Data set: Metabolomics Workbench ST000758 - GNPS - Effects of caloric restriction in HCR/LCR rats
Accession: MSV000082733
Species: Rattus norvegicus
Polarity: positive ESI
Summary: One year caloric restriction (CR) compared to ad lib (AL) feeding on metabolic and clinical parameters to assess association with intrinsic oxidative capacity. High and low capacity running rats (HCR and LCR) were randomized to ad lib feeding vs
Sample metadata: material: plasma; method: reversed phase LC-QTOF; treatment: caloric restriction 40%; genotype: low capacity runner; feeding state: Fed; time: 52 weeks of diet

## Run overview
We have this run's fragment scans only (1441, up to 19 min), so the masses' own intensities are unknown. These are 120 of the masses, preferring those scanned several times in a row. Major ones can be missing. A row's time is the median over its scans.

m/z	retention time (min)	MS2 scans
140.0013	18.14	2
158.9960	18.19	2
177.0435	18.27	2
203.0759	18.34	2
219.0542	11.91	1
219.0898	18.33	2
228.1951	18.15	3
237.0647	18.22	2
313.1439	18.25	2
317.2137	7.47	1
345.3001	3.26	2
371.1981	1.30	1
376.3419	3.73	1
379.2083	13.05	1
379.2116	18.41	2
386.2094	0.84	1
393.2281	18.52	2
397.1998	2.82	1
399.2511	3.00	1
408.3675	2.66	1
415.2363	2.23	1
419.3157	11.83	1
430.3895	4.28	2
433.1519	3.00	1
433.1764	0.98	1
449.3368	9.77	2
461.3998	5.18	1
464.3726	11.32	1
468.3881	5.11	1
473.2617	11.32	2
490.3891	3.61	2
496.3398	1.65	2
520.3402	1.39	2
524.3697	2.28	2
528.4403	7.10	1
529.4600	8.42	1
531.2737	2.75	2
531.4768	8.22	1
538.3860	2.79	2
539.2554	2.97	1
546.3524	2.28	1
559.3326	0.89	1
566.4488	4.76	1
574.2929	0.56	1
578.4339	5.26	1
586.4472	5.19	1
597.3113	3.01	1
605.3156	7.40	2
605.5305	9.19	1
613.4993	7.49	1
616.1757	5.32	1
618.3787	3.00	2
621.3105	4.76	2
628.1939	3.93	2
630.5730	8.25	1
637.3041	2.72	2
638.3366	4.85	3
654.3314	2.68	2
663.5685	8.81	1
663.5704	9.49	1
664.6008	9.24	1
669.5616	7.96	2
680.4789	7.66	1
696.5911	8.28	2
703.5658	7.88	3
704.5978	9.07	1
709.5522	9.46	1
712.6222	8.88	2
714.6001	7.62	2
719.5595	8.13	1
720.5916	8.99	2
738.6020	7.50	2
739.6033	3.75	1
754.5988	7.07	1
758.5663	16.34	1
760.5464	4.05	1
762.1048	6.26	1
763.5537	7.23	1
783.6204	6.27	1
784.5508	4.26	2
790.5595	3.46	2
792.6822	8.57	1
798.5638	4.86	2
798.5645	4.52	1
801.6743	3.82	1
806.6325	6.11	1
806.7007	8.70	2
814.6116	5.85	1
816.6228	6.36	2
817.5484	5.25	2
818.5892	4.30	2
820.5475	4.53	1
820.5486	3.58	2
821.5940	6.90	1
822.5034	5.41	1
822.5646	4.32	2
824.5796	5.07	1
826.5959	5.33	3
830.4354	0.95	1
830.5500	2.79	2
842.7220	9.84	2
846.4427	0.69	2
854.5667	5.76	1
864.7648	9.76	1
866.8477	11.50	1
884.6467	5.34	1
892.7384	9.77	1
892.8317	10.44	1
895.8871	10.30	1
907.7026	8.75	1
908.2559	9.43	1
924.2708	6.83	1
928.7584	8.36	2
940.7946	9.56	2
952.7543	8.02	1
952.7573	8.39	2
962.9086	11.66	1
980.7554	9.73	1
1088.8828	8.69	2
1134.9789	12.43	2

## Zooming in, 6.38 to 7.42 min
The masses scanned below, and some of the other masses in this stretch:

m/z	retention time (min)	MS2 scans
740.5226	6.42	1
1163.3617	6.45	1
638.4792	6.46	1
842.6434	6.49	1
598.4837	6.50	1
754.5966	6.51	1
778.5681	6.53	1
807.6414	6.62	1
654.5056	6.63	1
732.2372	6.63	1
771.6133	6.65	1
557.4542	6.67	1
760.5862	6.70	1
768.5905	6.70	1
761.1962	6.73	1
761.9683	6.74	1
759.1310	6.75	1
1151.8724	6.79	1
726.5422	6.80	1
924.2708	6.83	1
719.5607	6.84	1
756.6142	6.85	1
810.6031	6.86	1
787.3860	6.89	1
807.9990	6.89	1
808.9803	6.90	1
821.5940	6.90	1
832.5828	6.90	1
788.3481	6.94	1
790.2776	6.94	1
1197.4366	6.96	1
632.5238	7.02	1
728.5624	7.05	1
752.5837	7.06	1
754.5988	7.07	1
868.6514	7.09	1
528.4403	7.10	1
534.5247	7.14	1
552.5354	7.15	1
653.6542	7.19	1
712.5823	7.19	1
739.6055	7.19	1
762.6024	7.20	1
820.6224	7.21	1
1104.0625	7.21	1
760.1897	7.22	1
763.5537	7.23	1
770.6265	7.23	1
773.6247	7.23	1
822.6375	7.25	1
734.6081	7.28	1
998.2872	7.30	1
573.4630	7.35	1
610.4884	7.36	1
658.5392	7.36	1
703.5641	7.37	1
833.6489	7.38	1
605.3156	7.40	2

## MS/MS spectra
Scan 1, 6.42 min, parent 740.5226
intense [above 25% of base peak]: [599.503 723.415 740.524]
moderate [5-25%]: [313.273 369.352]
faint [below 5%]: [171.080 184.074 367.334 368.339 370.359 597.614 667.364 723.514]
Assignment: Lipid: PE 36:4 (C41H74NO8P, [M+H]+). Only the total of carbons and double bonds is known.
Peaks: 313.273 C19H37O3+; 369.352 C27H45+; 599.503 C39H67O4+; 740.524 C41H75NO8P+ precursor

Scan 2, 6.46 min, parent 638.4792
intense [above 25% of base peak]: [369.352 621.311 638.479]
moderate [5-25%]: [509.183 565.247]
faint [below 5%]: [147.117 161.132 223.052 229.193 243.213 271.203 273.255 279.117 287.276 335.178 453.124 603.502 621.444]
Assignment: Likely formula C40H60O5 ([M+NH4]+, ion C40H64NO5+).

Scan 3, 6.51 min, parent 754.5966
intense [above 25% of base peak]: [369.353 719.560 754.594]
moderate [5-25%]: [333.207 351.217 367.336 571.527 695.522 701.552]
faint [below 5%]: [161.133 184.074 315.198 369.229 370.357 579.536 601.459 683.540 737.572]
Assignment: Formula candidates: C42H80N3O8+ 0.09. Precursor loses H2O + NH3 to 719.560.

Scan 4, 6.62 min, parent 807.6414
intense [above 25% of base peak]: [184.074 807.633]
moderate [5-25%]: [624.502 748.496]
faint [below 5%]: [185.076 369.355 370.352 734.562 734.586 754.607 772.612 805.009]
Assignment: Tentatively the lipid SM 42:5;O2 (C47H87N2O6P, [M+H]+). Confidence 0.68.
Peaks: 184.074 C5H15NO4P+; 624.502 C36H69N2O4P+•; 807.633 C47H88N2O6P+ precursor

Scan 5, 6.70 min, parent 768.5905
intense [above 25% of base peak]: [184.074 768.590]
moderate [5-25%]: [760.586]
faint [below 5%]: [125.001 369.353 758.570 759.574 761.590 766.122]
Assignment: ether phosphatidylcholine; PC O-36:4; C44H82NO7P; [M+H]+.
Peaks: 184.074 C5H15NO4P+; 369.353 C27H45+; 768.590 C44H83NO7P+ precursor

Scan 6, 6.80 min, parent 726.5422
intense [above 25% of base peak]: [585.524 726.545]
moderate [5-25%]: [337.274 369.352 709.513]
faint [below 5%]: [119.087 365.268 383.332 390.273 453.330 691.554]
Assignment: Ion formula probably C41H77NO7P+. Confidence 0.70.
Peaks: 337.274 C21H37O3+; 369.352 C27H45+; 383.332 C27H43O+; 585.524 C39H69O3+; 726.545 C41H77NO7P+ precursor

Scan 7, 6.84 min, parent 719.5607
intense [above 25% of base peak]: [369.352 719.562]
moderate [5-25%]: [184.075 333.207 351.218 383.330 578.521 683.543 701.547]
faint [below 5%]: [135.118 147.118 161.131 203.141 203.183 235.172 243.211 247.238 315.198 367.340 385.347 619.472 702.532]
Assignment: Likely formula C47H74O5 ([M+H]+, ion C47H75O5+). Confidence 0.84. Class: Steroids and steroid derivatives.
Peaks: 147.118 C11H15+; 315.198 C20H27O3+; 333.207 C20H29O4+; 351.218 C20H31O5+; 369.352 C27H45+; 383.330 C27H43O+; 619.472 C41H63O4+; 683.543 C47H71O3+; 719.562 C47H75O5+ precursor

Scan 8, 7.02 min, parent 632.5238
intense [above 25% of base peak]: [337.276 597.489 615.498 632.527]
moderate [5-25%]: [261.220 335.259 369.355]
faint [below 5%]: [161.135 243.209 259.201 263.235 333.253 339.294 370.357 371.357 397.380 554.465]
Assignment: DG 18:2_18:3, C39H66O5, [M+NH4]+; diacylglycerol by its class-specific fragments. Double-bond positions are not determined.
Peaks: 335.259 C21H35O3+; 337.276 C21H37O3+; 369.355 C27H45+; 597.489 C39H65O4+; 615.498 C39H67O5+; 632.527 C39H70NO5+ precursor

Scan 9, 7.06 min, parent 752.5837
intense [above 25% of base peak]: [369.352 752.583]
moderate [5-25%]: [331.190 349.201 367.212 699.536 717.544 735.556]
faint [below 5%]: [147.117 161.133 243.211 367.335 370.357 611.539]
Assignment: Likely formula C47H74O6 ([M+NH4]+, ion C47H78NO6+). Confidence 0.96.
Peaks: 331.190 C20H27O4+; 349.201 C20H29O5+; 367.212 C20H31O6+; 369.352 C27H45+; 611.539 C41H71O3+; 699.536 C47H71O4+; 717.544 C47H73O5+; 735.556 C47H75O6+; 752.583 C47H78NO6+ precursor

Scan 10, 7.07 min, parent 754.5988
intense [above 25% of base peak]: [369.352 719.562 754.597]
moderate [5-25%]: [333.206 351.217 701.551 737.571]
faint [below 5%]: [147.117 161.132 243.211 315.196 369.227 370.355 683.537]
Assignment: Likely formula C47H76O6 ([M+NH4]+, ion C47H80NO6+). Confidence 1.00. Class: Steroids and steroid derivatives.
Ranked candidates for C47H76O6 [M+NH4]+: 0.09 CCCCCC(C=CC1C2CC(OO2)C1CC=CCCCC(=O)OC1CCC2(C)C(=CCC3C2CCC2(C)C(C(C)CCCC(C)C)CCC32)C1)OO; 0.08 CCCCCC(O)C=CC1C(=O)CC(O)C1CC(=O)CCCCC(=O)OC1CCC2(C)C(=CCC3C2CCC2(C)C(C(C)CCCC(C)C)CCC32)C1 (in silico); 0.06 CCCCCC=CCC(C=CC1C2CC(OO2)C1CCCC(=O)OC1CCC2(C)C(=CCC3C2CCC2(C)C(C(C)CCCC(C)C)CCC32)C1)OO; 0.04 CCCCCC=CC=CC1CC(C(CC=CCCCC(=O)OC2CCC3(C)C(=CCC4C3CCC3(C)C(C(C)CCCC(C)C)CCC43)C2)OO)OO1; 0.73 something else
Peaks: 333.206 C20H29O4+; 351.217 C20H31O5+; 369.352 C27H45+; 701.551 C47H73O4+; 719.562 C47H75O5+; 737.571 C47H77O6+; 754.597 C47H80NO6+ precursor

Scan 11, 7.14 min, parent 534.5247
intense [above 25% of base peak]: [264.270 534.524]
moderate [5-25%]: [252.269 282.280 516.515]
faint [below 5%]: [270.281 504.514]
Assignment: Composition C35H68NO2+; not identified further. Confidence 1.00. Class: Sphingolipids.
Peaks: 252.269 C17H34N+; 264.270 C18H34N+; 282.280 C18H36NO+; 504.514 C34H66NO+; 516.515 C35H66NO+; 534.524 C35H68NO2+ precursor

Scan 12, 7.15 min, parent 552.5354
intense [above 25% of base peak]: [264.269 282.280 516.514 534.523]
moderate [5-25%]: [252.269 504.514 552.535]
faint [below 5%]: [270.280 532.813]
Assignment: [M+H]+ of Cer 18:1;O2/17:0, C35H69NO3 (rule-based lipid annotation).
Peaks: 252.269 C17H34N+; 264.269 C18H34N+; 270.280 C17H36NO+; 282.280 C18H36NO+; 504.514 C34H66NO+; 516.514 C35H66NO+; 534.523 C35H68NO2+; 552.535 C35H70NO3+ precursor

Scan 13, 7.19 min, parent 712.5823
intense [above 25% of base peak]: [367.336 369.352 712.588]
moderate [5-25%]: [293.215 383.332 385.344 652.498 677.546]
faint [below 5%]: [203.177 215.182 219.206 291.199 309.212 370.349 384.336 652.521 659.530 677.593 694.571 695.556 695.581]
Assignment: Ion formula probably C45H78NO5+. A better scan would help confirm this. Confidence 0.65.
Ranked candidates for C45H74O5 [M+NH4]+: 0.14 CCCCCC(O)C=CC1C(O)CC(O)C1CC=CCC(=O)OC1CCC2(C)C(=CCC3C2CCC2(C)C(C(C)CCCC(C)C)CCC32)C1; 0.86 something else
Peaks: 367.336 C27H43+; 369.352 C27H45+; 383.332 C27H43O+; 712.588 C45H78NO5+ precursor

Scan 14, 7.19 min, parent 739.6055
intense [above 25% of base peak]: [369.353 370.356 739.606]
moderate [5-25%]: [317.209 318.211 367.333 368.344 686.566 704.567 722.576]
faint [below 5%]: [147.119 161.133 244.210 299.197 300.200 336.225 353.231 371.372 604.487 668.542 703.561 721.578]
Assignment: Composition C47H80NO5+; not identified further. What was isolated is the M+1 isotope of that ion. Confidence 0.97.

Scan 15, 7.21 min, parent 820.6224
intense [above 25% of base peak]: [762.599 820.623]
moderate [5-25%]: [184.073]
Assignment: Ion formula probably C48H87NO7P+. A better scan would help confirm this.

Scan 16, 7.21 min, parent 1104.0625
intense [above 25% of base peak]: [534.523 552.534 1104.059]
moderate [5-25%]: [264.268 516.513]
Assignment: Appears at about the same time as scan 12, and the two masses fit one molecule, C35H69NO3, as [M+H]+ there and [2M+H]+ here. That would make the ion C70H139N2O6+.

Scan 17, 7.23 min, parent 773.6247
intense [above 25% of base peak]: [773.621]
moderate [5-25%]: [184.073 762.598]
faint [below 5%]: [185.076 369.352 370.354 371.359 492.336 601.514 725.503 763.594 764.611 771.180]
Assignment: Ion formula probably C44H87NO7P+. What was isolated is the M+1 isotope of that ion.

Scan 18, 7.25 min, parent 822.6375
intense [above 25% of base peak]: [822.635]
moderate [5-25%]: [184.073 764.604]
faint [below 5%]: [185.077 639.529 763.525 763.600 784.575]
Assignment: Lipid: PC O-40:5 (C48H88NO7P, [M+H]+). Sum composition; the individual chains are not resolved.
Peaks: 184.073 C5H15NO4P+; 763.600 C46H84O6P+; 822.635 C48H89NO7P+ precursor

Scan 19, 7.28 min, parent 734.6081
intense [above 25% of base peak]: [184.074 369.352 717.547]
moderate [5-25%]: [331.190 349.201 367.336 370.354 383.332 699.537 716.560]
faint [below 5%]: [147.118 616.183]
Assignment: Level 3: PC O-33:0 | C41H84NO7P | [M+H]+. Only the total of carbons and double bonds is known.
Peaks: 184.074 C5H15NO4P+; 367.336 C27H43+; 369.352 C27H45+; 383.332 C27H43O+

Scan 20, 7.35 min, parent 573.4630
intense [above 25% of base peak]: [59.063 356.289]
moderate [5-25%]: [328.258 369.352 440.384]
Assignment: Ion formula probably C35H66KO3+. This ion alone may not settle the call.

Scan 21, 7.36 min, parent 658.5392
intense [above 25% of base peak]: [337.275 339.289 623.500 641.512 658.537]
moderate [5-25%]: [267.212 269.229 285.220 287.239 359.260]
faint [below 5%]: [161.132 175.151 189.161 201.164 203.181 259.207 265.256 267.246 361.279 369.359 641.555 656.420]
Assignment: [M+NH4]+ of DG 38:6, C41H68O5 (rule-based lipid annotation). Only the total of carbons and double bonds is known.
Peaks: 201.164 C15H21+; 203.181 C15H23+; 267.212 C20H27+; 287.239 C20H31O+; 337.275 C21H37O3+; 339.289 C21H39O3+; 359.260 C23H35O3+; 641.512 C41H69O5+; 658.537 C41H72NO5+ precursor

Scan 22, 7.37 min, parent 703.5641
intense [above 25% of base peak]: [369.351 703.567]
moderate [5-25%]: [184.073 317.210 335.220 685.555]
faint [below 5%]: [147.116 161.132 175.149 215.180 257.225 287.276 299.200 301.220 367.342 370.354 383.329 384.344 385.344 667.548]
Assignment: Ion formula probably C47H75O4+. Confidence 0.81. Class: Steroids and steroid derivatives. A better scan would help confirm this.
Peaks: 369.351 C27H45+; 667.548 C47H71O2+; 685.555 C47H73O3+; 703.567 C47H75O4+ precursor

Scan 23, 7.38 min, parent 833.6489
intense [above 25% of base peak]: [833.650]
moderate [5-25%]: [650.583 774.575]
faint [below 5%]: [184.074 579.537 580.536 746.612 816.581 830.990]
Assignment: [M+Na]+ of SM 42:3;O2, C47H91N2O6P. Confidence 0.96.
Peaks: 774.575 C44H82NNaO6P+; 833.650 C47H91N2NaO6P+ precursor

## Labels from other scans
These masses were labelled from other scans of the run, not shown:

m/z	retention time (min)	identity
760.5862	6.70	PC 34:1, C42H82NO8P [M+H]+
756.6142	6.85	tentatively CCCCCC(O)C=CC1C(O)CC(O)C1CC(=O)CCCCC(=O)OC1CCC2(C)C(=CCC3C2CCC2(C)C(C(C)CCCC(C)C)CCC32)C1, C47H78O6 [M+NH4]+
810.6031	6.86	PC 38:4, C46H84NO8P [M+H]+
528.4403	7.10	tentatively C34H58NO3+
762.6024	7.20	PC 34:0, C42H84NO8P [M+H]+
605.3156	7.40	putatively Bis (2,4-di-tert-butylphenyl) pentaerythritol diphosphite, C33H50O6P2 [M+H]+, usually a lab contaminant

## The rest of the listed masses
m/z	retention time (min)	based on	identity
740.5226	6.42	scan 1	PE 36:4, C41H74NO8P [M+H]+
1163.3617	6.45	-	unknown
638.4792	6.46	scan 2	probably C40H60O5 [M+NH4]+
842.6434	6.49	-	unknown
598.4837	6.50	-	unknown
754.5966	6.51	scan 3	unknown
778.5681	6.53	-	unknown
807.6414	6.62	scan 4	tentatively SM 42:5;O2, C47H87N2O6P [M+H]+
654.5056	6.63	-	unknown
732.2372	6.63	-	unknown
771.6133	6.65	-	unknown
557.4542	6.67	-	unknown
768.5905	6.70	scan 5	PC O-36:4, C44H82NO7P [M+H]+
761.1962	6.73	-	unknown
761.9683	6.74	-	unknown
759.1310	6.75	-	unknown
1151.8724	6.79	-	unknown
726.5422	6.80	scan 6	tentatively C41H77NO7P+
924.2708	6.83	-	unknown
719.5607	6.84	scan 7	probably C47H74O5 [M+H]+
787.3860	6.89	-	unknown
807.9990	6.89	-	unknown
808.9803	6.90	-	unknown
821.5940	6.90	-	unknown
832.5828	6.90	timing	probably [M+Na]+ of the molecule that gives 810.6031 (PC 38:4)
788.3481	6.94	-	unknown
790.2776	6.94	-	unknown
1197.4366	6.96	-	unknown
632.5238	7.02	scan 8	DG 18:2_18:3, C39H66O5 [M+NH4]+
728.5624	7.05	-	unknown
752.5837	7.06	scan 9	probably C47H74O6 [M+NH4]+
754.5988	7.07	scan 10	probably C47H76O6 [M+NH4]+
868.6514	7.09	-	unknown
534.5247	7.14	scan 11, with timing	probably [M+H-H2O]+ of the molecule that gives 552.5354 (Cer 18:1;O2/17:0)
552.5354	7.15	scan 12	Cer 18:1;O2/17:0, C35H69NO3 [M+H]+
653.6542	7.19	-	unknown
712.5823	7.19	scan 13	tentatively C45H78NO5+
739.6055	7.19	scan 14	perhaps an isotope peak of C47H80NO5+
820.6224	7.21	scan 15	tentatively C48H87NO7P+
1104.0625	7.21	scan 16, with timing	probably [2M+H]+ of the molecule that gives 552.5354 (Cer 18:1;O2/17:0)
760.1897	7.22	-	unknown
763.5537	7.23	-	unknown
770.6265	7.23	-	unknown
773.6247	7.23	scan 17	perhaps an isotope peak of C44H87NO7P+
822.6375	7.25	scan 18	PC O-40:5, C48H88NO7P [M+H]+
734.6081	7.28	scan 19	PC O-33:0, C41H84NO7P [M+H]+
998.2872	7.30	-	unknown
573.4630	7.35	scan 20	tentatively C35H66KO3+
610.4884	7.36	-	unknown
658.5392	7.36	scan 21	DG 38:6, C41H68O5 [M+NH4]+
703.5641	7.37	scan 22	tentatively C47H75O4+
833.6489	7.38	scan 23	SM 42:3;O2, C47H91N2O6P [M+Na]+

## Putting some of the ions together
- At 6.86 min, 2 masses probably come from one molecule, PC 38:4 (C46H84NO8P): 810.6031 [M+H]+ and 832.5828 [M+Na]+.
- At 7.15 min, 3 masses probably come from one molecule, Cer 18:1;O2/17:0 (C35H69NO3): 552.5354 [M+H]+, 534.5247 [M+H-H2O]+ and 1104.0625 [2M+H]+.